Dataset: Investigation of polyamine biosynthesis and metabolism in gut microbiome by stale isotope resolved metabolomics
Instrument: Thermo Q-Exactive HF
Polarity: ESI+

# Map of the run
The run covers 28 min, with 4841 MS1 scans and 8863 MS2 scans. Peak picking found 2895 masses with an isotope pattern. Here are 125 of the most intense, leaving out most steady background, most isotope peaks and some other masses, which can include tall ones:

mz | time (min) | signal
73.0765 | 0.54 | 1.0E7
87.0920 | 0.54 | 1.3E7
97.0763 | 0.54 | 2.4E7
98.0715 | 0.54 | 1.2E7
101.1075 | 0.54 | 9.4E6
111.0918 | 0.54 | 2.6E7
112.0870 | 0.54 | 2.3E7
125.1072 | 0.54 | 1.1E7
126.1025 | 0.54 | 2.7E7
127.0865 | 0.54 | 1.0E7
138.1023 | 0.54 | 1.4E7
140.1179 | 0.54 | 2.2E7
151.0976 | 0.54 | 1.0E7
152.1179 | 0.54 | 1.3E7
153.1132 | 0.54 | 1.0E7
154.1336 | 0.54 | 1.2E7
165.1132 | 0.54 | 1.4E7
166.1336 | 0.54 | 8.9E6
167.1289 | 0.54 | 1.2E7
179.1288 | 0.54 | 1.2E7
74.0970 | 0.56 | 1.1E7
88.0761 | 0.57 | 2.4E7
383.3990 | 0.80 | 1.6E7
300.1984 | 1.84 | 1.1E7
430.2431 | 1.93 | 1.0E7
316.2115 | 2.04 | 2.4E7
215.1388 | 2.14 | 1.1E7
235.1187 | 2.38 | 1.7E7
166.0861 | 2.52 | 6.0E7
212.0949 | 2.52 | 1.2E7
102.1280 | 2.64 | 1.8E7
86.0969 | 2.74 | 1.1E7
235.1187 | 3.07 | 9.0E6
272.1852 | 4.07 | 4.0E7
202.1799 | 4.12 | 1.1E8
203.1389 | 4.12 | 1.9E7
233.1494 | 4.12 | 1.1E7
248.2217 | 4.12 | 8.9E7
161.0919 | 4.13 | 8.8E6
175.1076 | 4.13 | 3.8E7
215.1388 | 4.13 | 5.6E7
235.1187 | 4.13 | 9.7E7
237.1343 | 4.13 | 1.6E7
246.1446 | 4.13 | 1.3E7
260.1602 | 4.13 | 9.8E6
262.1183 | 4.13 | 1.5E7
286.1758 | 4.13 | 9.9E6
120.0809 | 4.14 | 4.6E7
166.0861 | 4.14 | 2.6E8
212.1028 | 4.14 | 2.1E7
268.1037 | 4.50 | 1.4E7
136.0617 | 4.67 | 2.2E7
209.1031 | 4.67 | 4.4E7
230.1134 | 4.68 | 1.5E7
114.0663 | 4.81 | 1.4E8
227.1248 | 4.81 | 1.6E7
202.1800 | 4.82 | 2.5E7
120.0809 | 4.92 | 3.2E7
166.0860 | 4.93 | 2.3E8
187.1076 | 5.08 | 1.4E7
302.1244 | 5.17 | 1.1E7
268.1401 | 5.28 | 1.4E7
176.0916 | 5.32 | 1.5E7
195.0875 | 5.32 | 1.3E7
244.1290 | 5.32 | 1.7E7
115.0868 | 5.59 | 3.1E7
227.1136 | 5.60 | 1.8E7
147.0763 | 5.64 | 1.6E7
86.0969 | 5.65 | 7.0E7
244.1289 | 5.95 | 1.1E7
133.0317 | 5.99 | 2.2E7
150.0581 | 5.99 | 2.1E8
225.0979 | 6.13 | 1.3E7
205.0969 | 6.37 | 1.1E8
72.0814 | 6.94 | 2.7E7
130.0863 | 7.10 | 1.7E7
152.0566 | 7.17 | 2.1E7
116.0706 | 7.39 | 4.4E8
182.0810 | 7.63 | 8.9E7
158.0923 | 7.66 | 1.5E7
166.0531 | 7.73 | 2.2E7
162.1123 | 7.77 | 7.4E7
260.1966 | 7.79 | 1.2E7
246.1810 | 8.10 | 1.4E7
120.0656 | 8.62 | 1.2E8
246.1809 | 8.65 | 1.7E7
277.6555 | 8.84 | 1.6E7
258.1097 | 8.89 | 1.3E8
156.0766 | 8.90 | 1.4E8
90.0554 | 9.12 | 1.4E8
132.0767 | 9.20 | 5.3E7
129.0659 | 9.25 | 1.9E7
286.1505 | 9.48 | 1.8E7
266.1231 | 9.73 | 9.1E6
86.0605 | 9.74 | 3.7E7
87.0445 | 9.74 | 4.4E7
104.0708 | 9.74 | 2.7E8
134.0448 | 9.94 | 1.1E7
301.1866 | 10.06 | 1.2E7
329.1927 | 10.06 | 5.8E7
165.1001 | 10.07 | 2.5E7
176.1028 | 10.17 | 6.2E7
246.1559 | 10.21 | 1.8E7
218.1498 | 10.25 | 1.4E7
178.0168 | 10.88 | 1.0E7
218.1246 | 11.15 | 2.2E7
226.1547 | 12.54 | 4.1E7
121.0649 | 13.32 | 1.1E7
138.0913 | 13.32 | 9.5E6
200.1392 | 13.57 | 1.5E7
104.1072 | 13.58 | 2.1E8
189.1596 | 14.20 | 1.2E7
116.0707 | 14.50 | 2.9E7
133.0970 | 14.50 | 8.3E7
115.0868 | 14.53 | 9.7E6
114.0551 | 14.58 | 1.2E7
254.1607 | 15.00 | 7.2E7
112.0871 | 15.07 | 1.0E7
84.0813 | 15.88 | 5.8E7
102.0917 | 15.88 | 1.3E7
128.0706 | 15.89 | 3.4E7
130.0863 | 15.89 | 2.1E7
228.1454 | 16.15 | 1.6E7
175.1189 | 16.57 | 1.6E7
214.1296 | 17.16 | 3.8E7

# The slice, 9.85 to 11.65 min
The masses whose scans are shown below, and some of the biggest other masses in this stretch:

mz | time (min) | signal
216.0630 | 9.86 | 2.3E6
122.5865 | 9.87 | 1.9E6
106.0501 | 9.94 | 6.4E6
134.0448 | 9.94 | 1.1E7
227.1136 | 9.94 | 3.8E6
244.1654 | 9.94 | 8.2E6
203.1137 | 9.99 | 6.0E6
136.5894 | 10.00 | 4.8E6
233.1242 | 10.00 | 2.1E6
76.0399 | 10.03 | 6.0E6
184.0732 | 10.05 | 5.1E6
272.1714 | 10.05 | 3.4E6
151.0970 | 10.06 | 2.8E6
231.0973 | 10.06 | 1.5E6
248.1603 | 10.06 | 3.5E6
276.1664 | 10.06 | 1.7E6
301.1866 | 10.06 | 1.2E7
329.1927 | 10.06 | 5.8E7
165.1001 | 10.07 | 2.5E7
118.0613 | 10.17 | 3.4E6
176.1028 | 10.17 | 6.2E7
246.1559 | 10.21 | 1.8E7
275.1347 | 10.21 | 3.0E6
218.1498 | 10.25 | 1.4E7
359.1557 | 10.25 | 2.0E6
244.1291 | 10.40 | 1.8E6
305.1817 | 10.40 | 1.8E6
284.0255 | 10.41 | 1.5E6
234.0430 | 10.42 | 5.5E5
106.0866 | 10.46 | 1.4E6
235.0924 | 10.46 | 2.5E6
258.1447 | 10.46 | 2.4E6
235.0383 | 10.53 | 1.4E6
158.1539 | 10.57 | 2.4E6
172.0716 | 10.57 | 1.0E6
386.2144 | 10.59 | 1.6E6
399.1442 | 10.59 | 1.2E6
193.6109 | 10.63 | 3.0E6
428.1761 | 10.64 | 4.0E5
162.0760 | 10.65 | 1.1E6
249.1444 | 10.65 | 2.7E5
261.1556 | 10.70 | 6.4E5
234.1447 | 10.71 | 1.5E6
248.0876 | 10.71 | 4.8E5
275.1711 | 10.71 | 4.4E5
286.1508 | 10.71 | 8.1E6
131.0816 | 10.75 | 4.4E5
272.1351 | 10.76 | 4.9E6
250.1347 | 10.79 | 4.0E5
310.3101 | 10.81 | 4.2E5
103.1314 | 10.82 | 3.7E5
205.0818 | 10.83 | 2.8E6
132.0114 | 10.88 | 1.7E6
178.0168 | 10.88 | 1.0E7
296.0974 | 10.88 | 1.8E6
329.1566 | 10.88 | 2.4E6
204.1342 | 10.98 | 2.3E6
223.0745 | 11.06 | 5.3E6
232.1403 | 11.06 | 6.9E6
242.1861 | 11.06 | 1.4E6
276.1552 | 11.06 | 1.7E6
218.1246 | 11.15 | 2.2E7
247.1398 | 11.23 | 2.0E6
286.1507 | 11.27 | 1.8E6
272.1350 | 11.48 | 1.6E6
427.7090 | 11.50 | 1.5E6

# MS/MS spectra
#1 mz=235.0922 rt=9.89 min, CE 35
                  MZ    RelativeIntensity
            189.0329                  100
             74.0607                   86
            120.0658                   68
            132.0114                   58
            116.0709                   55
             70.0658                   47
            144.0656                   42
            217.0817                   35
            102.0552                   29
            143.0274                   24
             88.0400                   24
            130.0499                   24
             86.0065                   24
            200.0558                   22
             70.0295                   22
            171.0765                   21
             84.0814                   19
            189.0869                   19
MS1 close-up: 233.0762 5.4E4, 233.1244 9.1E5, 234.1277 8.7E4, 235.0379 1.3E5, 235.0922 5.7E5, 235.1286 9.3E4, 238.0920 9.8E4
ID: Ion C8H15N2O6+, likely [M+H]+ of C8H14N2O6; structure open. (p = 0.99).
Peak assignments:
  m/z 217.0817 C8H13N2O5+
  m/z 200.0558 C8H10NO5+
  m/z 189.0869 C7H13N2O4+
  m/z 171.0765 C7H11N2O3+
  m/z 144.0656 C6H10NO3+
  m/z 130.0499 C5H8NO3+
  m/z 120.0658 C4H10NO3+
  m/z 116.0709 C5H10NO2+
  m/z 102.0552 C4H8NO2+
  m/z 88.0400 C3H6NO2+
  m/z 84.0814 C5H10N+
  m/z 74.0607 C3H8NO+
  m/z 70.0658 C4H8N+
  m/z 70.0295 C3H4NO+

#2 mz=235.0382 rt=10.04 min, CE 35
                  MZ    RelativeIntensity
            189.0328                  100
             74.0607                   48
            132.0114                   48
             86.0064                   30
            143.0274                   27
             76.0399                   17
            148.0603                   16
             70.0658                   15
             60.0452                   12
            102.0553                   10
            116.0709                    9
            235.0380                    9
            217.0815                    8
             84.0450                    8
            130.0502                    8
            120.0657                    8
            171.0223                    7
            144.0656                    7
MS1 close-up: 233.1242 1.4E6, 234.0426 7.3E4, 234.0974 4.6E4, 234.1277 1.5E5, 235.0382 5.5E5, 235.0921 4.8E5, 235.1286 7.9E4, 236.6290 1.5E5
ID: Ion C7H11N2O5S+, likely [M+H]+ of C7H10N2O5S; structure open. (p = 0.98).
Peak assignments:
  m/z 235.0380 C7H11N2O5S+ (precursor)
  m/z 189.0328 C6H9N2O3S+
  m/z 171.0223 C6H7N2O2S+
  m/z 148.0603 C5H10NO4+
  m/z 144.0656 C6H10NO3+
  m/z 143.0274 C5H7N2OS+
  m/z 132.0114 C4H6NO2S+
  m/z 130.0502 C5H8NO3+
  m/z 120.0657 C4H10NO3+
  m/z 116.0709 C5H10NO2+
  m/z 102.0553 C4H8NO2+
  m/z 86.0064 C3H4NS+
  m/z 84.0450 C4H6NO+
  m/z 76.0399 C2H6NO2+
  m/z 74.0607 C3H8NO+
  m/z 70.0658 C4H8N+
  m/z 60.0452 C2H6NO+
Structure candidates for C7H10N2O5S [M+H]+, most likely first:
  0.13 O=C(O)CNC(=O)C1CSC(C(=O)O)N1 (in silico)
  0.04 O=C1NC(C(=O)NC(CO)C(=O)O)CS1
  0.83 none of these

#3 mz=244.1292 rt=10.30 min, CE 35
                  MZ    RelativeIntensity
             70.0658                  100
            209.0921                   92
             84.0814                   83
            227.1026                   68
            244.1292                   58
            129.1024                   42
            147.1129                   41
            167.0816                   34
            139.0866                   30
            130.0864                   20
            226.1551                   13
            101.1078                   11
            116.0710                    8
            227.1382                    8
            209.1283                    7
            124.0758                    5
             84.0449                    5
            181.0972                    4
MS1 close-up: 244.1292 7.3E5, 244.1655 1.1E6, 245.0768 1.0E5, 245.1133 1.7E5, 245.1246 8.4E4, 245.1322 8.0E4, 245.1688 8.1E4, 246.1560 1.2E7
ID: Best ion formula, uncertain: C10H18N3O4+. (p = 0.81) The spectrum may be mixed.
Peak assignments:
  m/z 244.1292 C10H18N3O4+ (precursor)
  m/z 227.1026 C10H15N2O4+
  m/z 209.0921 C10H13N2O3+
  m/z 181.0972 C9H13N2O2+
  m/z 167.0816 C8H11N2O2+
  m/z 147.1129 C6H15N2O2+
  m/z 139.0866 C7H11N2O+
  m/z 130.0864 C6H12NO2+
  m/z 129.1024 C6H13N2O+
  m/z 124.0758 C7H10NO+
  m/z 116.0710 C5H10NO2+
  m/z 101.1078 C5H13N2+
  m/z 84.0814 C5H10N+
  m/z 84.0449 C4H6NO+
  m/z 70.0658 C4H8N+

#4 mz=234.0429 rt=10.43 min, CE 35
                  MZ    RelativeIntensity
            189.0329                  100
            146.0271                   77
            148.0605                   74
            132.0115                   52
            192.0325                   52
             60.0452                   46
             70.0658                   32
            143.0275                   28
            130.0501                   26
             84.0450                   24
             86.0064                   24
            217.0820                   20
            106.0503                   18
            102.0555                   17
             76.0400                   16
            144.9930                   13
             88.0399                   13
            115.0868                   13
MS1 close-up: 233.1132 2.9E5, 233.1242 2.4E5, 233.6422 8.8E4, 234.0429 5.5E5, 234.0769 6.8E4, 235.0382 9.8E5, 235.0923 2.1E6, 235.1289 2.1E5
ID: Best ion formula, uncertain: C8H12NO5S+. The call may need more than this one scan. (p = 0.78).
Peak assignments:
  m/z 192.0325 C6H10NO4S+
  m/z 148.0605 C5H10NO4+
  m/z 146.0271 C5H8NO2S+
  m/z 132.0115 C4H6NO2S+
  m/z 130.0501 C5H8NO3+
  m/z 106.0503 C3H8NO3+
  m/z 102.0555 C4H8NO2+
  m/z 88.0399 C3H6NO2+
  m/z 86.0064 C3H4NS+
  m/z 84.0450 C4H6NO+
  m/z 76.0400 C2H6NO2+
  m/z 70.0658 C4H8N+
  m/z 60.0452 C2H6NO+
Structure candidates for C8H11NO5S [M+H]+, most likely first:
  0.36 3-acetyl-2-methyl-1,3-thiazolidine-2,4-dicarboxylic acid, CC(=O)N1C(C(=O)O)CSC1(C)C(=O)O
  0.03 COC(=O)C1CSC(C(=O)O)N1C(C)=O
  0.61 none of these

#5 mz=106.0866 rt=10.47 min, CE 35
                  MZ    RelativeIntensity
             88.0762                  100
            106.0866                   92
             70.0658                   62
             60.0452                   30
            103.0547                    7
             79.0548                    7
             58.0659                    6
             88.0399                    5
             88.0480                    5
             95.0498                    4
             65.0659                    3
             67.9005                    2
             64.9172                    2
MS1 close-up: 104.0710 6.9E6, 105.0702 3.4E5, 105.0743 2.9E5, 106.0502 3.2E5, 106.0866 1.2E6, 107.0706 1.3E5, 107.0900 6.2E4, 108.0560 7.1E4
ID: [M+H]+ of C4H11NO2, probably Diethanolamine, OCCNCCO. (p = 0.90).
Peak assignments:
  m/z 106.0866 C4H12NO2+ (precursor)
  m/z 88.0762 C4H10NO+
  m/z 70.0658 C4H8N+
  m/z 60.0452 C2H6NO+
  m/z 58.0659 C3H8N+
Structure candidates for C4H11NO2 [M+H]+, most likely first:
  0.90 Diethanolamine, OCCNCCO
  0.10 none of these

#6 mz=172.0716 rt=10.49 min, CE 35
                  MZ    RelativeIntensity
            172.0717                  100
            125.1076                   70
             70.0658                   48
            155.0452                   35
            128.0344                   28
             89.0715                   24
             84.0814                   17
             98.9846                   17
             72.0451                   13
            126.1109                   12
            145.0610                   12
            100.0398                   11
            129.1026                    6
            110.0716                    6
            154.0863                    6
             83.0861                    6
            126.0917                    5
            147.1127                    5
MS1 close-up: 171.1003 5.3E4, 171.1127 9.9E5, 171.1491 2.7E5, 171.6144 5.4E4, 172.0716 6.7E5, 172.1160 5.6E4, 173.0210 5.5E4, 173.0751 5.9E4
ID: Best ion formula, uncertain: C6H10N3O3+. (p = 0.63).
Peak assignments:
  m/z 172.0717 C6H10N3O3+ (precursor)
  m/z 155.0452 C6H7N2O3+
  m/z 145.0610 C5H9N2O3+
  m/z 128.0344 C5H6NO3+
  m/z 110.0716 C5H8N3+
  m/z 100.0398 C4H6NO2+
  m/z 89.0715 C3H9N2O+
  m/z 84.0814 C5H10N+
  m/z 72.0451 C3H6NO+
  m/z 70.0658 C4H8N+

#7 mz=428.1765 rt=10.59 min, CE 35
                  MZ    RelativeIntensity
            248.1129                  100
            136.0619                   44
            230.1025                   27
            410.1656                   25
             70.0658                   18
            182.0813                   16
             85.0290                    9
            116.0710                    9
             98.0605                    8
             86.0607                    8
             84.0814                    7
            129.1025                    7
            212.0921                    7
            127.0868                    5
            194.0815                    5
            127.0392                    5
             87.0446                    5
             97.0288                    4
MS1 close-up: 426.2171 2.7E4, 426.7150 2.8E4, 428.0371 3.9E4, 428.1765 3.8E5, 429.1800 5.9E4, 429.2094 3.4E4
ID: Ion C16H30NO12+, likely [M+H]+ of C16H29NO12; structure open. (p = 0.98).
Peak assignments:
  m/z 410.1656 C16H28NO11+
  m/z 248.1129 C10H18NO6+
  m/z 230.1025 C10H16NO5+
  m/z 212.0921 C10H14NO4+
  m/z 194.0815 C10H12NO3+
  m/z 182.0813 C9H12NO3+
  m/z 127.0392 C6H7O3+
  m/z 116.0710 C5H10NO2+
  m/z 98.0605 C5H8NO+
  m/z 97.0288 C5H5O2+
  m/z 87.0446 C4H7O2+
  m/z 86.0607 C4H8NO+
  m/z 85.0290 C4H5O2+
  m/z 84.0814 C5H10N+
  m/z 70.0658 C4H8N+

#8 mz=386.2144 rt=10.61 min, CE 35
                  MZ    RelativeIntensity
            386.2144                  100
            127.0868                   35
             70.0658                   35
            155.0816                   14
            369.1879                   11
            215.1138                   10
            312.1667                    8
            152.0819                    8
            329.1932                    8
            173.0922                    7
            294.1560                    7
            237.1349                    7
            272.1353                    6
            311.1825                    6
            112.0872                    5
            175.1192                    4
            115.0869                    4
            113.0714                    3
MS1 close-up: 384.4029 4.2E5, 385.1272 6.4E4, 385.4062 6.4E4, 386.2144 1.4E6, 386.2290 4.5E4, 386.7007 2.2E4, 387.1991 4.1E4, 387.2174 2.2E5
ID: Ion C15H28N7O5+, likely [M+H]+ of C15H27N7O5; structure open. (p = 0.99).
Peak assignments:
  m/z 386.2144 C15H28N7O5+ (precursor)
  m/z 369.1879 C15H25N6O5+
  m/z 329.1932 C13H25N6O4+
  m/z 312.1667 C13H22N5O4+
  m/z 311.1825 C13H23N6O3+
  m/z 294.1560 C13H20N5O3+
  m/z 272.1353 C10H18N5O4+
  m/z 237.1349 C11H17N4O2+
  m/z 215.1138 C8H15N4O3+
  m/z 175.1192 C6H15N4O2+
  m/z 173.0922 C7H13N2O3+
  m/z 155.0816 C7H11N2O2+
  m/z 152.0819 C7H10N3O+
  m/z 127.0868 C6H11N2O+
  m/z 115.0869 C5H11N2O+
  m/z 113.0714 C5H9N2O+
  m/z 112.0872 C5H10N3+
  m/z 70.0658 C4H8N+

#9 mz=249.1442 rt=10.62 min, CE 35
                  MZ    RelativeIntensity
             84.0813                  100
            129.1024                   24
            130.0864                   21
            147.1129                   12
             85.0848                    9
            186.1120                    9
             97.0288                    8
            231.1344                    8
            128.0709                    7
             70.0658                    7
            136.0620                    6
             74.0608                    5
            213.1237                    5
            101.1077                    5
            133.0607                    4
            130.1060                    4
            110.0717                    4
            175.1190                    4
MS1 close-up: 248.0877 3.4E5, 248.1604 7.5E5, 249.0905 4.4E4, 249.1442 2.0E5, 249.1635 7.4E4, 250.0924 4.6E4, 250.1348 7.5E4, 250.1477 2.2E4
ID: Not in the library, but it fragments like Lys-C4:0 (CCCC(=O)NC(CCCCN)C(=O)O) offset by +31.9898 = +O2. Likely C10H20N2O5, observed as [M+H]+. The scaffold is a hypothesis.
Peak assignments:
  m/z 231.1344 C10H19N2O4+
  m/z 213.1237 C10H17N2O3+
  m/z 186.1120 C9H16NO3+
  m/z 147.1129 C6H15N2O2+
  m/z 130.0864 C6H12NO2+
  m/z 129.1024 C6H13N2O+
  m/z 101.1077 C5H13N2+
  m/z 84.0813 C5H10N+
  m/z 74.0608 C3H8NO+
  m/z 70.0658 C4H8N+

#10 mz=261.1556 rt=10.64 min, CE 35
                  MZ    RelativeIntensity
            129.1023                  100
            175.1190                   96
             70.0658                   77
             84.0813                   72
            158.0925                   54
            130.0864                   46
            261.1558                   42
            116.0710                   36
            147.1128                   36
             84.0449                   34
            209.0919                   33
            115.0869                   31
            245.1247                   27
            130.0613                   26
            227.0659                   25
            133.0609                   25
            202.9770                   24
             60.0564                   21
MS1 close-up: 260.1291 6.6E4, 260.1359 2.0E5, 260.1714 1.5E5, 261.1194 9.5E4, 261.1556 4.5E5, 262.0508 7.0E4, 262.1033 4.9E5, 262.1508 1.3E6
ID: Ion C10H21N4O4+, likely [M+H]+ of C10H20N4O4; structure open. (p = 0.98).
Peak assignments:
  m/z 261.1558 C10H21N4O4+ (precursor)
  m/z 245.1247 C9H17N4O4+
  m/z 175.1190 C6H15N4O2+
  m/z 158.0925 C6H12N3O2+
  m/z 147.1128 C6H15N2O2+
  m/z 133.0609 C4H9N2O3+
  m/z 130.0864 C6H12NO2+
  m/z 130.0613 C4H8N3O2+
  m/z 129.1023 C6H13N2O+
  m/z 116.0710 C5H10NO2+
  m/z 115.0869 C5H11N2O+
  m/z 84.0813 C5H10N+
  m/z 84.0449 C4H6NO+
  m/z 70.0658 C4H8N+
Structure candidates for C10H20N4O4 [M+H]+, most likely first:
  0.18 Asparaginyl-Lysine, NCCCCC(NC(=O)C(N)CC(N)=O)C(=O)O
  0.82 none of these

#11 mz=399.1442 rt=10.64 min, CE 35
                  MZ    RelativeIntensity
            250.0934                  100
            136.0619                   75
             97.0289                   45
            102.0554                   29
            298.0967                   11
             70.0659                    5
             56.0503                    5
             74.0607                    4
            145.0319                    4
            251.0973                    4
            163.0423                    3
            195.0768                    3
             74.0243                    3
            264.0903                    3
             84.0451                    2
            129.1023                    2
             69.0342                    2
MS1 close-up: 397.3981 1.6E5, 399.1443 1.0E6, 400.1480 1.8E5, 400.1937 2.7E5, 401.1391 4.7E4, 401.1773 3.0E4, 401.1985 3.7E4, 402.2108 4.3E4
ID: S-adenosyl-L-methionine, C15H22N6O5S, [M+H]+, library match (level 2). SMILES C[S+](CCC(N)C(=O)[O-])CC1OC(n2cnc3c(N)ncnc32)C(O)C1O.
Peak assignments:
  m/z 298.0967 C11H16N5O3S+
  m/z 264.0903 C10H18NO5S+ from *C1OC(C[S+](C)CCC(N)C(=O)[O-])C(O)C1O
  m/z 250.0934 C10H12N5O3+ from *CC1OC(n2cnc3c(N)ncnc32)C(O)C1O
  m/z 163.0423 C6H11O3S+
  m/z 145.0319 C6H9O2S+
  m/z 136.0619 C5H6N5+ protonated adenine
  m/z 102.0554 C4H8NO2+
  m/z 97.0289 C5H5O2+
  m/z 84.0451 C4H6NO+
  m/z 74.0607 C3H8NO+
  m/z 74.0243 C2H4NO2+
  m/z 69.0342 C4H5O+
  m/z 56.0503 C3H6N+

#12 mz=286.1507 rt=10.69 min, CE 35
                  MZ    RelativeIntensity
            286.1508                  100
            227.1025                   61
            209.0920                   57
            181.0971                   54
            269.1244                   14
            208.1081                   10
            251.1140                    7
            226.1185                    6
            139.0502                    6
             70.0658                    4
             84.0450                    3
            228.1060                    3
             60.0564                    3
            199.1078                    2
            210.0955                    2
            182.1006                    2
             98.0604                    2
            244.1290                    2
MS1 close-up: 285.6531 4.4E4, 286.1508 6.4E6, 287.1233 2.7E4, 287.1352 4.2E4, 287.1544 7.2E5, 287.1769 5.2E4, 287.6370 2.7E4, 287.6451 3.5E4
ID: The ion is C11H20N5O4+. (p = 1.00). Class: Carboxylic acids and derivatives.
Peak assignments:
  m/z 286.1508 C11H20N5O4+ (precursor)
  m/z 269.1244 C11H17N4O4+
  m/z 251.1140 C11H15N4O3+
  m/z 227.1025 C10H15N2O4+
  m/z 226.1185 C10H16N3O3+
  m/z 209.0920 C10H13N2O3+
  m/z 208.1081 C10H14N3O2+
  m/z 181.0971 C9H13N2O2+
  m/z 139.0502 C6H7N2O2+
  m/z 84.0450 C4H6NO+
  m/z 70.0658 C4H8N+

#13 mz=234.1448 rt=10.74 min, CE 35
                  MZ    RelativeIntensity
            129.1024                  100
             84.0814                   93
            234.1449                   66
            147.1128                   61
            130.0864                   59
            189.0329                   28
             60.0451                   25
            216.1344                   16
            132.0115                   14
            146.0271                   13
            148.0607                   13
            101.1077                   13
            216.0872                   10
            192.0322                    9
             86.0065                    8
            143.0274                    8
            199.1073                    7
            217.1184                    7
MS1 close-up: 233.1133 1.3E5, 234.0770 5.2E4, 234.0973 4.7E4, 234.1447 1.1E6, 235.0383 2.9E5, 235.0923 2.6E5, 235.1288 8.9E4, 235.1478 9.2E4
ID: Ion C9H20N3O4+, likely [M+H]+ of C9H19N3O4; structure open. (p = 0.99).
Peak assignments:
  m/z 234.1449 C9H20N3O4+ (precursor)
  m/z 217.1184 C9H17N2O4+
  m/z 216.1344 C9H18N3O3+
  m/z 199.1073 C9H15N2O3+
  m/z 148.0607 C5H10NO4+
  m/z 147.1128 C6H15N2O2+
  m/z 130.0864 C6H12NO2+
  m/z 129.1024 C6H13N2O+
  m/z 101.1077 C5H13N2+
  m/z 84.0814 C5H10N+
  m/z 60.0451 C2H6NO+
Structure candidates for C9H19N3O4 [M+H]+, most likely first:
  0.15 Seryl-lysine, NCCCCC(NC(=O)C(N)CO)C(=O)O
  0.85 none of these

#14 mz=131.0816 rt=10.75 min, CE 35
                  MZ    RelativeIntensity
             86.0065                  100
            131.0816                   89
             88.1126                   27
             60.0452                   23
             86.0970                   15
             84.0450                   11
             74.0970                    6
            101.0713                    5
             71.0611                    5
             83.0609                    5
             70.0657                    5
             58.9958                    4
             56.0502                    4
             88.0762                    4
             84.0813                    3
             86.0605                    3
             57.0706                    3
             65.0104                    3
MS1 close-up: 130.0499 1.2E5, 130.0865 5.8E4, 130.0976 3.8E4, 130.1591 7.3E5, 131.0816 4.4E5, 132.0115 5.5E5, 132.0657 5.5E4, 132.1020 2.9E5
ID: Best ion formula, uncertain: C5H11N2O2+. May be an in-source fragment.

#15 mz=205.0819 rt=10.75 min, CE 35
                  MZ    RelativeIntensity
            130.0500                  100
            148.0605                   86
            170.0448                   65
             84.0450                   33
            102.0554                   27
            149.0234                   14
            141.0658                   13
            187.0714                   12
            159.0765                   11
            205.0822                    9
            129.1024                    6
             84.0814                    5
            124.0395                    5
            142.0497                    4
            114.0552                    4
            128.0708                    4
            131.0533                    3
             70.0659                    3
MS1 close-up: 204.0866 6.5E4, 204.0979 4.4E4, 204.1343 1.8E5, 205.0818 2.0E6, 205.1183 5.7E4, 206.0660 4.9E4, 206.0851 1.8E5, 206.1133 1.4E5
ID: [M+H]+ of C7H12N2O5; probably glycyl-glutamate, NCC(=O)NC(CCC(=O)O)C(=O)O or a near isomer. (p = 0.74).
Peak assignments:
  m/z 205.0822 C7H13N2O5+ (precursor)
  m/z 187.0714 C7H11N2O4+
  m/z 170.0448 C7H8NO4+
  m/z 159.0765 C6H11N2O3+
  m/z 148.0605 C5H10NO4+
  m/z 141.0658 C6H9N2O2+
  m/z 130.0500 C5H8NO3+
  m/z 124.0395 C6H6NO2+
  m/z 102.0554 C4H8NO2+
  m/z 84.0814 C5H10N+
  m/z 84.0450 C4H6NO+

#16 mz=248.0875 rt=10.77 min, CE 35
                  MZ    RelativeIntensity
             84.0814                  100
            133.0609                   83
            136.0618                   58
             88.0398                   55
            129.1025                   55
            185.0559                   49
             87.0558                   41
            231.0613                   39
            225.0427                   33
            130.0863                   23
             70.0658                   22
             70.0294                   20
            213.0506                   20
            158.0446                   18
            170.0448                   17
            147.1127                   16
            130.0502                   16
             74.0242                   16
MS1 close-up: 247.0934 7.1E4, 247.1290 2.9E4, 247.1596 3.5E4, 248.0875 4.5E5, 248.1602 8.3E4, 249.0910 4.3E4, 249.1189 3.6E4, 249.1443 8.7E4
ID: The ion is C8H14N3O6+. (p = 1.00).
Peak assignments:
  m/z 231.0613 C8H11N2O6+
  m/z 213.0506 C8H9N2O5+
  m/z 185.0559 C7H9N2O4+
  m/z 170.0448 C7H8NO4+
  m/z 158.0446 C6H8NO4+
  m/z 133.0609 C4H9N2O3+
  m/z 130.0863 C6H12NO2+
  m/z 130.0502 C5H8NO3+
  m/z 129.1025 C6H13N2O+
  m/z 88.0398 C3H6NO2+
  m/z 87.0558 C3H7N2O+
  m/z 84.0814 C5H10N+
  m/z 74.0242 C2H4NO2+
  m/z 70.0658 C4H8N+
  m/z 70.0294 C3H4NO+

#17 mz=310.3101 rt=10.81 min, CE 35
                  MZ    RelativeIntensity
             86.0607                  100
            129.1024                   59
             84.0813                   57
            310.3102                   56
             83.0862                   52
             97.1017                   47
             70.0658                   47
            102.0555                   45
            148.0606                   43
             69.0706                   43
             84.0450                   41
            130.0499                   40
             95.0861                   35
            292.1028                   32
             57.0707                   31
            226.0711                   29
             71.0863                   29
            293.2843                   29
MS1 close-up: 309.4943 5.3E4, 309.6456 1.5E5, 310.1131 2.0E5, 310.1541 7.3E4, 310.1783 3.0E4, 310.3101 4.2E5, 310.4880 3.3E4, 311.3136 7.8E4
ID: A weak lead: FA 20:1 amide, C20H39NO, [M+H]+. (p = 0.52) The spectrum may be mixed.
Peak assignments:
  m/z 310.3102 C20H40NO+ (precursor)
  m/z 293.2843 C20H37O+
  m/z 97.1017 C7H13+
  m/z 95.0861 C7H11+
  m/z 86.0607 C4H8NO+
  m/z 84.0813 C5H10N+
  m/z 84.0450 C4H6NO+
  m/z 83.0862 C6H11+
  m/z 71.0863 C5H11+
  m/z 70.0658 C4H8N+
  m/z 69.0706 C5H9+
  m/z 57.0707 C4H9+

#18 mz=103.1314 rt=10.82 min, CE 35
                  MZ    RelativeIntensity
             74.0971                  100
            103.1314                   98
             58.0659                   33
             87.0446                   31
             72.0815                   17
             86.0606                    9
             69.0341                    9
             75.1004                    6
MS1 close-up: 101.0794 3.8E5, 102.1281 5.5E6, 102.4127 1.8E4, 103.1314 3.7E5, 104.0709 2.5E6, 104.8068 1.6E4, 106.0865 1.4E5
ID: No confident formula. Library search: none.

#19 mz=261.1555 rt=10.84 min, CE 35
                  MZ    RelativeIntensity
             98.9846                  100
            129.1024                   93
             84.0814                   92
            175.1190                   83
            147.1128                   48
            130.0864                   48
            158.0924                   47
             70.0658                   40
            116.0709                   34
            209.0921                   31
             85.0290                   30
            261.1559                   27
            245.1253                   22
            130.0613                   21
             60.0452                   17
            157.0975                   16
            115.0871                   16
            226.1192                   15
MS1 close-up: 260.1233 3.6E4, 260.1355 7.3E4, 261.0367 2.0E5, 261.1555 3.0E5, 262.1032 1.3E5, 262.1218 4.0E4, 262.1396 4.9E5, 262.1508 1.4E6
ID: Ion C10H21N4O4+, likely [M+H]+ of C10H20N4O4; structure open. (p = 0.99). Class: Carboxylic acids and derivatives.
Peak assignments:
  m/z 261.1559 C10H21N4O4+ (precursor)
  m/z 245.1253 C9H17N4O4+
  m/z 226.1192 C10H16N3O3+
  m/z 175.1190 C6H15N4O2+
  m/z 158.0924 C6H12N3O2+
  m/z 157.0975 C7H13N2O2+
  m/z 147.1128 C6H15N2O2+
  m/z 130.0864 C6H12NO2+
  m/z 130.0613 C4H8N3O2+
  m/z 129.1024 C6H13N2O+
  m/z 116.0709 C5H10NO2+
  m/z 115.0871 C5H11N2O+
  m/z 85.0290 C4H5O2+
  m/z 84.0814 C5H10N+
  m/z 70.0658 C4H8N+
  m/z 60.0452 C2H6NO+
Structure candidates for C10H20N4O4 [M+H]+, most likely first:
  0.18 Asparaginyl-Lysine, NCCCCC(NC(=O)C(N)CC(N)=O)C(=O)O
  0.82 none of these

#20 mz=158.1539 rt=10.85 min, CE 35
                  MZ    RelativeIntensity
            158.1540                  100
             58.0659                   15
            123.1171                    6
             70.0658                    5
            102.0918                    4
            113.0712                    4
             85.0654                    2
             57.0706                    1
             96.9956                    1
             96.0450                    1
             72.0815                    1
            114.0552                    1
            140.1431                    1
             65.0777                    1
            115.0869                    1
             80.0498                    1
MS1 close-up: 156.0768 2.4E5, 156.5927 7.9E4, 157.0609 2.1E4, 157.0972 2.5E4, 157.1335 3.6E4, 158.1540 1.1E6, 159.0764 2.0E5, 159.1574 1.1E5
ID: [M+H]+ of C9H19NO, probably 2,2,6,6-Tetramethyl-4-piperidinol, CC1(C)CC(O)CC(C)(C)N1. (p = 0.73).
Peak assignments:
  m/z 158.1540 C9H20NO+ (precursor)
  m/z 123.1171 C9H15+
  m/z 102.0918 C5H12NO+
  m/z 85.0654 C5H9O+
  m/z 72.0815 C4H10N+
  m/z 70.0658 C4H8N+
  m/z 58.0659 C3H8N+
  m/z 57.0706 C4H9+
Structure candidates for C9H19NO [M+H]+, most likely first:
  0.73 2,2,6,6-Tetramethyl-4-piperidinol, CC1(C)CC(O)CC(C)(C)N1
  0.27 none of these

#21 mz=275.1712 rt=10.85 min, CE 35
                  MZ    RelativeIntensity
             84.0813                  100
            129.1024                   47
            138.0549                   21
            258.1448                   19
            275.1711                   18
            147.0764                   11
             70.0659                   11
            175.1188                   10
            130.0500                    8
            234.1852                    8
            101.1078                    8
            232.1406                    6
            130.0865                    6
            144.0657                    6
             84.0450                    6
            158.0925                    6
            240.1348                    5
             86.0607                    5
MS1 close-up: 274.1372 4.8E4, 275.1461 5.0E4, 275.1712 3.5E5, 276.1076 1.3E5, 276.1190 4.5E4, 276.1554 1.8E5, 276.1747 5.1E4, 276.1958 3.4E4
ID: Ion C11H23N4O4+, likely [M+H]+ of C11H22N4O4; structure open. (p = 0.97). Class: Carboxylic acids and derivatives.
Peak assignments:
  m/z 275.1711 C11H23N4O4+ (precursor)
  m/z 258.1448 C11H20N3O4+
  m/z 240.1348 C11H18N3O3+
  m/z 175.1188 C6H15N4O2+
  m/z 158.0925 C6H12N3O2+
  m/z 147.0764 C5H11N2O3+
  m/z 144.0657 C6H10NO3+
  m/z 138.0549 C7H8NO2+
  m/z 130.0865 C6H12NO2+
  m/z 130.0500 C5H8NO3+
  m/z 129.1024 C6H13N2O+
  m/z 101.1078 C5H13N2+
  m/z 86.0607 C4H8NO+
  m/z 84.0813 C5H10N+
  m/z 84.0450 C4H6NO+
  m/z 70.0659 C4H8N+
Structure candidates for C11H22N4O4 [M+H]+, most likely first:
  0.33 Lys-Gln, NCCCCC(N)C(=O)NC(CCC(N)=O)C(=O)O
  0.03 Gln-Lys, NCCCCC(NC(=O)C(N)CCC(N)=O)C(=O)O
  0.64 none of these

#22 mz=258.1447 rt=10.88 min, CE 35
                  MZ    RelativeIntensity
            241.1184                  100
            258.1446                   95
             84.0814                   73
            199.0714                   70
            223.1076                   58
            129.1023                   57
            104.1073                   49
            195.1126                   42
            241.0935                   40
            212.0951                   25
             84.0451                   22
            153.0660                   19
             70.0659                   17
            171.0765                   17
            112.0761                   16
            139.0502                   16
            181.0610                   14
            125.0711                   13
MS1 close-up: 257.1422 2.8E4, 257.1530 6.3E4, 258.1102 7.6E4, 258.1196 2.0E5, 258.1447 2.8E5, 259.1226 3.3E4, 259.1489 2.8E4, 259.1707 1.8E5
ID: Best ion formula, uncertain: C11H20N3O4+. The call may need more than this one scan. (p = 0.82) The spectrum may be mixed.
Peak assignments:
  m/z 258.1446 C11H20N3O4+ (precursor)
  m/z 241.1184 C11H17N2O4+
  m/z 223.1076 C11H15N2O3+
  m/z 199.0714 C8H11N2O4+
  m/z 195.1126 C10H15N2O2+
  m/z 181.0610 C8H9N2O3+
  m/z 171.0765 C7H11N2O3+
  m/z 153.0660 C7H9N2O2+
  m/z 139.0502 C6H7N2O2+
  m/z 129.1023 C6H13N2O+
  m/z 125.0711 C6H9N2O+
  m/z 112.0761 C6H10NO+
  m/z 104.1073 C5H14NO+
  m/z 84.0814 C5H10N+
  m/z 84.0451 C4H6NO+
  m/z 70.0659 C4H8N+

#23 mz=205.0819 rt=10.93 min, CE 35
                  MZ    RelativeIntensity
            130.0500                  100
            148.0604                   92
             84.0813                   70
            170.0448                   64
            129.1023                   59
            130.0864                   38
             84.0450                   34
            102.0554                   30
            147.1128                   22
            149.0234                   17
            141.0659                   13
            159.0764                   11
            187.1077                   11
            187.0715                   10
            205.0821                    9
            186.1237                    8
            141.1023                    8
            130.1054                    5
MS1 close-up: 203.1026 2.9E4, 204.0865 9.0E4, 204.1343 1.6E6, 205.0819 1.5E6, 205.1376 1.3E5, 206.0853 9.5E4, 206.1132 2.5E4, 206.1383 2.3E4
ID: The ion is C7H13N2O5+. (p = 1.00).
Peak assignments:
  m/z 205.0821 C7H13N2O5+ (precursor)
  m/z 187.0715 C7H11N2O4+
  m/z 170.0448 C7H8NO4+
  m/z 159.0764 C6H11N2O3+
  m/z 148.0604 C5H10NO4+
  m/z 141.0659 C6H9N2O2+
  m/z 130.0864 C6H12NO2+
  m/z 130.0500 C5H8NO3+
  m/z 102.0554 C4H8NO2+
  m/z 84.0813 C5H10N+
  m/z 84.0450 C4H6NO+

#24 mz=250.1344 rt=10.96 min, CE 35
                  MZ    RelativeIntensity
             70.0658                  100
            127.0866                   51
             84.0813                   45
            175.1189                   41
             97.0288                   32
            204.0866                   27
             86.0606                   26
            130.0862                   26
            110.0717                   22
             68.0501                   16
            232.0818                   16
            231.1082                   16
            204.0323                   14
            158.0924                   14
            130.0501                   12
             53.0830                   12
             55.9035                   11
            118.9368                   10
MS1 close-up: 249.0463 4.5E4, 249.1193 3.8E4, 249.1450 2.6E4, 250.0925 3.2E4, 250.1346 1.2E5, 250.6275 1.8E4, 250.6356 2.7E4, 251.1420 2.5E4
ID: Small ions: 158.0924 C6H12N3O2+, 127.0866 C6H11N2O+, 84.0813 C5H10N+, 70.0658 C4H8N+, 68.0501 C4H6N+. No confident formula. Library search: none.

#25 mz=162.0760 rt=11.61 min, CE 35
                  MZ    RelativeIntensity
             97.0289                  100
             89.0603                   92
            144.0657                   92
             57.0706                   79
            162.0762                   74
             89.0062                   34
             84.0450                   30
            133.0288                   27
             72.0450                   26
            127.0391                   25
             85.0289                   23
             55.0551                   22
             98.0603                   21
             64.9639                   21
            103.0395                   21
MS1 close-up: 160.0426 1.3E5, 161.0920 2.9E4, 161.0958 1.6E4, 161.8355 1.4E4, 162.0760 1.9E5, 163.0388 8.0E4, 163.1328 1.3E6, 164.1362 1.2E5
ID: The ion is C6H12NO4+. (p = 1.00).
Peak assignments:
  m/z 162.0762 C6H12NO4+ (precursor)
  m/z 144.0657 C6H10NO3+
  m/z 127.0391 C6H7O3+
  m/z 103.0395 C4H7O3+
  m/z 98.0603 C5H8NO+
  m/z 97.0289 C5H5O2+
  m/z 89.0603 C4H9O2+
  m/z 85.0289 C4H5O2+
  m/z 84.0450 C4H6NO+
  m/z 72.0450 C3H6NO+
  m/z 57.0706 C4H9+
  m/z 55.0551 C4H7+

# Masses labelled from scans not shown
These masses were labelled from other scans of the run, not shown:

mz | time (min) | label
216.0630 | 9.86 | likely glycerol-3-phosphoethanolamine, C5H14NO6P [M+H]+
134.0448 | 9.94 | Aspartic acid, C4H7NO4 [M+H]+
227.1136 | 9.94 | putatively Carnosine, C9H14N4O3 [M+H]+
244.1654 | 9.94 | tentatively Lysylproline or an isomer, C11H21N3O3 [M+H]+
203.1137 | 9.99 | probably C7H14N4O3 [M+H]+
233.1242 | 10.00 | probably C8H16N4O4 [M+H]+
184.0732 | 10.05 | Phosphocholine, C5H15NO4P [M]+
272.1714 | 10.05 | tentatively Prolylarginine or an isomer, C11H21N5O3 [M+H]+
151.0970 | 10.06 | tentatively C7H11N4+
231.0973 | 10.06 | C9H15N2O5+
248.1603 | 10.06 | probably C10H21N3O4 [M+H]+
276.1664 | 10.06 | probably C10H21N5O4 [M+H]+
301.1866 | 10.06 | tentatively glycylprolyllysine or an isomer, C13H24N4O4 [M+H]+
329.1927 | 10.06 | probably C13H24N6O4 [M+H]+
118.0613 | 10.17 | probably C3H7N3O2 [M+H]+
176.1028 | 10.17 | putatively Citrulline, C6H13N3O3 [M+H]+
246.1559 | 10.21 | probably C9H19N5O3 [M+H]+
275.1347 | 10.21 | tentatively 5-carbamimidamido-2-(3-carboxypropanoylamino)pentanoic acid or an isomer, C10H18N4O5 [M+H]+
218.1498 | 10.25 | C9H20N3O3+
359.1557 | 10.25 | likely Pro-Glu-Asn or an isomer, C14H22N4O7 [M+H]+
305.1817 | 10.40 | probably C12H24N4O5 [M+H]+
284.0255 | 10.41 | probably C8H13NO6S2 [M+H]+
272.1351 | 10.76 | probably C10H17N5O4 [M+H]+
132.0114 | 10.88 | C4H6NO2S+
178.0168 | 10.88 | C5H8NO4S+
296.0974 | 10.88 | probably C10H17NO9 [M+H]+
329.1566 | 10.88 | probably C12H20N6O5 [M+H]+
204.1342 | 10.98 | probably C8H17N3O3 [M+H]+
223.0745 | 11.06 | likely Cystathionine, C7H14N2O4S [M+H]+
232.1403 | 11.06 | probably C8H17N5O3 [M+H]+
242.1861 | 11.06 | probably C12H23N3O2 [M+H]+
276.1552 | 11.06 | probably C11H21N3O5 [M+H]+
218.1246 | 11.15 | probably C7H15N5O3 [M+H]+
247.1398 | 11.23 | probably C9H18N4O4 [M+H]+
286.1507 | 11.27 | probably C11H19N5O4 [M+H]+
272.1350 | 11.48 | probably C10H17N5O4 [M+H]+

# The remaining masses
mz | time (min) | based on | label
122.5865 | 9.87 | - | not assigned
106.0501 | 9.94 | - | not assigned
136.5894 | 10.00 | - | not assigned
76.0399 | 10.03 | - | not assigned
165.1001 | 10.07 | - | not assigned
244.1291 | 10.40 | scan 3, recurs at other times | tentatively C10H18N3O4+ (the spectrum may be mixed) (perhaps background, or a peak's tail)
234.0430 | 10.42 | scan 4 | tentatively C8H12NO5S+
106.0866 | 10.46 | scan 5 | likely Diethanolamine, C4H11NO2 [M+H]+, usually a lab contaminant
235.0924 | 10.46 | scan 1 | probably C8H14N2O6 [M+H]+
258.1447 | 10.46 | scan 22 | tentatively C11H20N3O4+ (the spectrum may be mixed)
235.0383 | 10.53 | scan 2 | probably C7H10N2O5S [M+H]+
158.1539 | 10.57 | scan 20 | likely 2,2,6,6-Tetramethyl-4-piperidinol, C9H19NO [M+H]+, usually a lab contaminant
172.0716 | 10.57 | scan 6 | tentatively C6H10N3O3+
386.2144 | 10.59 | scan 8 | probably C15H27N7O5 [M+H]+
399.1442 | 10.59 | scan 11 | putatively S-adenosyl-L-methionine, C15H22N6O5S [M+H]+
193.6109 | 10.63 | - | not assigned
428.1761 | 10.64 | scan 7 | probably C16H29NO12 [M+H]+
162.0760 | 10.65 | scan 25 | C6H12NO4+
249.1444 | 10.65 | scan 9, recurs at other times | probably C10H20N2O5 [M+H]+ (perhaps background, or a peak's tail)
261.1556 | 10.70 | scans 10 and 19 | probably C10H20N4O4 [M+H]+
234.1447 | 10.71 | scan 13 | probably C9H19N3O4 [M+H]+
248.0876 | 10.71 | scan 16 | C8H14N3O6+
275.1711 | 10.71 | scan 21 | probably C11H22N4O4 [M+H]+
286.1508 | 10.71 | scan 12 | C11H20N5O4+
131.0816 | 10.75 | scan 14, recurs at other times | tentatively C5H11N2O2+ (perhaps background, or a peak's tail)
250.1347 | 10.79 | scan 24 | not assigned
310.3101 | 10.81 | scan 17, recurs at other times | tentatively FA 20:1 amide, C20H39NO [M+H]+ (the spectrum may be mixed) (perhaps background, or a peak's tail)
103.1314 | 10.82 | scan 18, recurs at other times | not assigned (perhaps background, or a peak's tail)
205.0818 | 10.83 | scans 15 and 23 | likely glycyl-glutamate or an isomer, C7H12N2O5 [M+H]+
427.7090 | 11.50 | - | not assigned